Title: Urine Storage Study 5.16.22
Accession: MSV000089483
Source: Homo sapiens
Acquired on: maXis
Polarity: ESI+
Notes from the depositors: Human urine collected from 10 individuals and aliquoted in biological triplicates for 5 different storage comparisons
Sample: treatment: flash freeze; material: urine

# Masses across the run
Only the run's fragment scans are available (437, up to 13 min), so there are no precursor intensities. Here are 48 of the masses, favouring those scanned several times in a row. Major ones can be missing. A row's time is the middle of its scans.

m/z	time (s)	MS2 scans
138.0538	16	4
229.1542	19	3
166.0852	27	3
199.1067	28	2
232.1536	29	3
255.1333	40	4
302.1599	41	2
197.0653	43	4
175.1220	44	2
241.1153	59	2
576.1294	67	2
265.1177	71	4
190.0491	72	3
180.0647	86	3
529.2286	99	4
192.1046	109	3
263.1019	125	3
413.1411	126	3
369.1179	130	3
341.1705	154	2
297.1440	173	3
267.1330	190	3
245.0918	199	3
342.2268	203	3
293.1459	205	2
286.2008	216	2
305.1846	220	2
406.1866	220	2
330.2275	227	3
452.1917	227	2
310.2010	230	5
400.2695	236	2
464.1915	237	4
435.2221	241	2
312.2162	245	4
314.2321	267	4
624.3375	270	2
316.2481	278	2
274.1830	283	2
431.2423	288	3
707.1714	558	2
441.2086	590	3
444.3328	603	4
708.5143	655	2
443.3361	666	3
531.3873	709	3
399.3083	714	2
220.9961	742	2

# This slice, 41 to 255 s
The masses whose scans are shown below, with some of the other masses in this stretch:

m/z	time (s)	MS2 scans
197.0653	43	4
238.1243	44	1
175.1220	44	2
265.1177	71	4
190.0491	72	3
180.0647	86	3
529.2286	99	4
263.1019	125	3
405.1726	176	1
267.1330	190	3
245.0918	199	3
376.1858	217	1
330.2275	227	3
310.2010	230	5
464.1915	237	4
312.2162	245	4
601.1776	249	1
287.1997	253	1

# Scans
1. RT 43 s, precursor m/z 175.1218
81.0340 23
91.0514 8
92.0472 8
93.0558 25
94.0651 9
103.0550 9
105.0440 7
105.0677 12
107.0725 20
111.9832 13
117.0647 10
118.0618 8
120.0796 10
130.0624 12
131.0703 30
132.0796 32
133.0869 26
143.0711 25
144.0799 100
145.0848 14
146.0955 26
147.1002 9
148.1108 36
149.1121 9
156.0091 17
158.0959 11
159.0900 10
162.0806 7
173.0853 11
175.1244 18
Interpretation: C11H15N2+; most likely C11H14N2 as [M+H]+. No structure assigned.
Assigned peaks: 159.0900 = C10H11N2+ loss of CH4 | 158.0959 = C11H12N+ loss of NH3 | 148.1108 = C10H14N+ loss of HCN | 146.0955 = C10H12N+ loss of CH3N | 144.0799 = C10H10N+ loss of CH5N | 143.0711 = C10H9N+• | 132.0796 = C9H10N+ loss of C2H5N | 120.0796 = C8H10N+ loss of C3H5N | 107.0725 = C7H9N+• | 105.0440 = C6H5N2+ loss of C5H10 | 94.0651 = C6H8N+ loss of C5H7N | 93.0558 = C6H7N+•

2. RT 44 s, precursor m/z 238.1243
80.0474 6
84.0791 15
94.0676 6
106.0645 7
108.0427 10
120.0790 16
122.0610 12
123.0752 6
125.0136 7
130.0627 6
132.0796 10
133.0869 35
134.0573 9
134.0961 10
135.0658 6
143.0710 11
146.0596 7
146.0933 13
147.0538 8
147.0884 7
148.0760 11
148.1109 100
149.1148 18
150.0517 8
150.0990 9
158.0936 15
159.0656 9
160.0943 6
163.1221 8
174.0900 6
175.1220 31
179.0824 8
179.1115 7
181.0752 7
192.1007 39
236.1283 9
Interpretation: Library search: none. Formula: undetermined. Small ions: 148.1109 C10H14N+, 134.0961 C9H12N+, 132.0796 C9H10N+, 106.0645 C7H8N+.

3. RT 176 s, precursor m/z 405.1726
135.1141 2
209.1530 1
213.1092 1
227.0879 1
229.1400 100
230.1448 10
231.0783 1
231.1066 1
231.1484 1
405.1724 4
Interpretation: Tentative composition C16H30NaO10+.
Assigned peaks: 405.1724 = C16H30NaO10+ (precursor) | 229.1400 = C10H22NaO4+

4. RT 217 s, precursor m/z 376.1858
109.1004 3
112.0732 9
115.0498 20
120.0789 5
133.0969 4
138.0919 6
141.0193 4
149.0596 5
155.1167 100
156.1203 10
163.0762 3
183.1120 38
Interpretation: C19H26N3O5+; most likely C19H25N3O5 as [M+H]+. No structure assigned.
Assigned peaks: 183.1120 = C9H15N2O2+ | 155.1167 = C8H15N2O+ | 149.0596 = C9H9O2+ | 133.0969 = C5H13N2O2+ | 115.0498 = C4H7N2O2+

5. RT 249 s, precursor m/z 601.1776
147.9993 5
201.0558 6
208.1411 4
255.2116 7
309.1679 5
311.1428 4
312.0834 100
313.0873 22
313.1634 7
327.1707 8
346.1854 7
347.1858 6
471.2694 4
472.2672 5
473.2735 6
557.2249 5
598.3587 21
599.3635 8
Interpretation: C30H30N2NaO10+; most likely C15H15NO5 as [2M+Na]+. No structure assigned. Class: Carboxylic acids and derivatives. Another ion of the same compound would help confirm this.
Assigned peaks: 147.9993 = C5H3NNaO3+

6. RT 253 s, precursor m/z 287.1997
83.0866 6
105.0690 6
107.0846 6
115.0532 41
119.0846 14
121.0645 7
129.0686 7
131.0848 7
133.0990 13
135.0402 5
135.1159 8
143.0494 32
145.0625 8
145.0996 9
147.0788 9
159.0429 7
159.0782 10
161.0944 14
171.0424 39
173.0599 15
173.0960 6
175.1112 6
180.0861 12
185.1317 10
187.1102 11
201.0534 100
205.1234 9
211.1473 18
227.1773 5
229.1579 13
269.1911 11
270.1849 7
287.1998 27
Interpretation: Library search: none. Formula: undetermined. Small ions: 145.0996 C11H13+, 135.1159 C10H15+, 131.0848 C10H11+, 129.0686 C10H9+, 121.0645 C8H9O+, 119.0846 C9H11+, 115.0532 C9H7+, 107.0846 C8H11+, 105.0690 C8H9+.

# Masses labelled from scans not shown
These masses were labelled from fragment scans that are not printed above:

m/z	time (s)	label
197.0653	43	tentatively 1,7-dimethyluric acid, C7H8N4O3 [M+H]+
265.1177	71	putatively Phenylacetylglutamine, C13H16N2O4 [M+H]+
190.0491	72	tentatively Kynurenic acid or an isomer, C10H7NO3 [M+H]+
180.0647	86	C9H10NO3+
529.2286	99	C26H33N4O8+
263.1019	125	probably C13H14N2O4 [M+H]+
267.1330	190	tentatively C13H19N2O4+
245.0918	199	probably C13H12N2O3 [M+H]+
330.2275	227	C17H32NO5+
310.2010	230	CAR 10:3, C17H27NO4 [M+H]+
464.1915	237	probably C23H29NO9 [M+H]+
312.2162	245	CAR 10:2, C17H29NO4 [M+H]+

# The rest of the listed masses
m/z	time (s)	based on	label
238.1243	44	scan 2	unassigned
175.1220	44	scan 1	probably C11H14N2 [M+H]+
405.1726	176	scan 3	tentatively C16H30NaO10+
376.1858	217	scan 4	probably C19H25N3O5 [M+H]+
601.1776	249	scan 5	probably C15H15NO5 [2M+Na]+
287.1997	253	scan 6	unassigned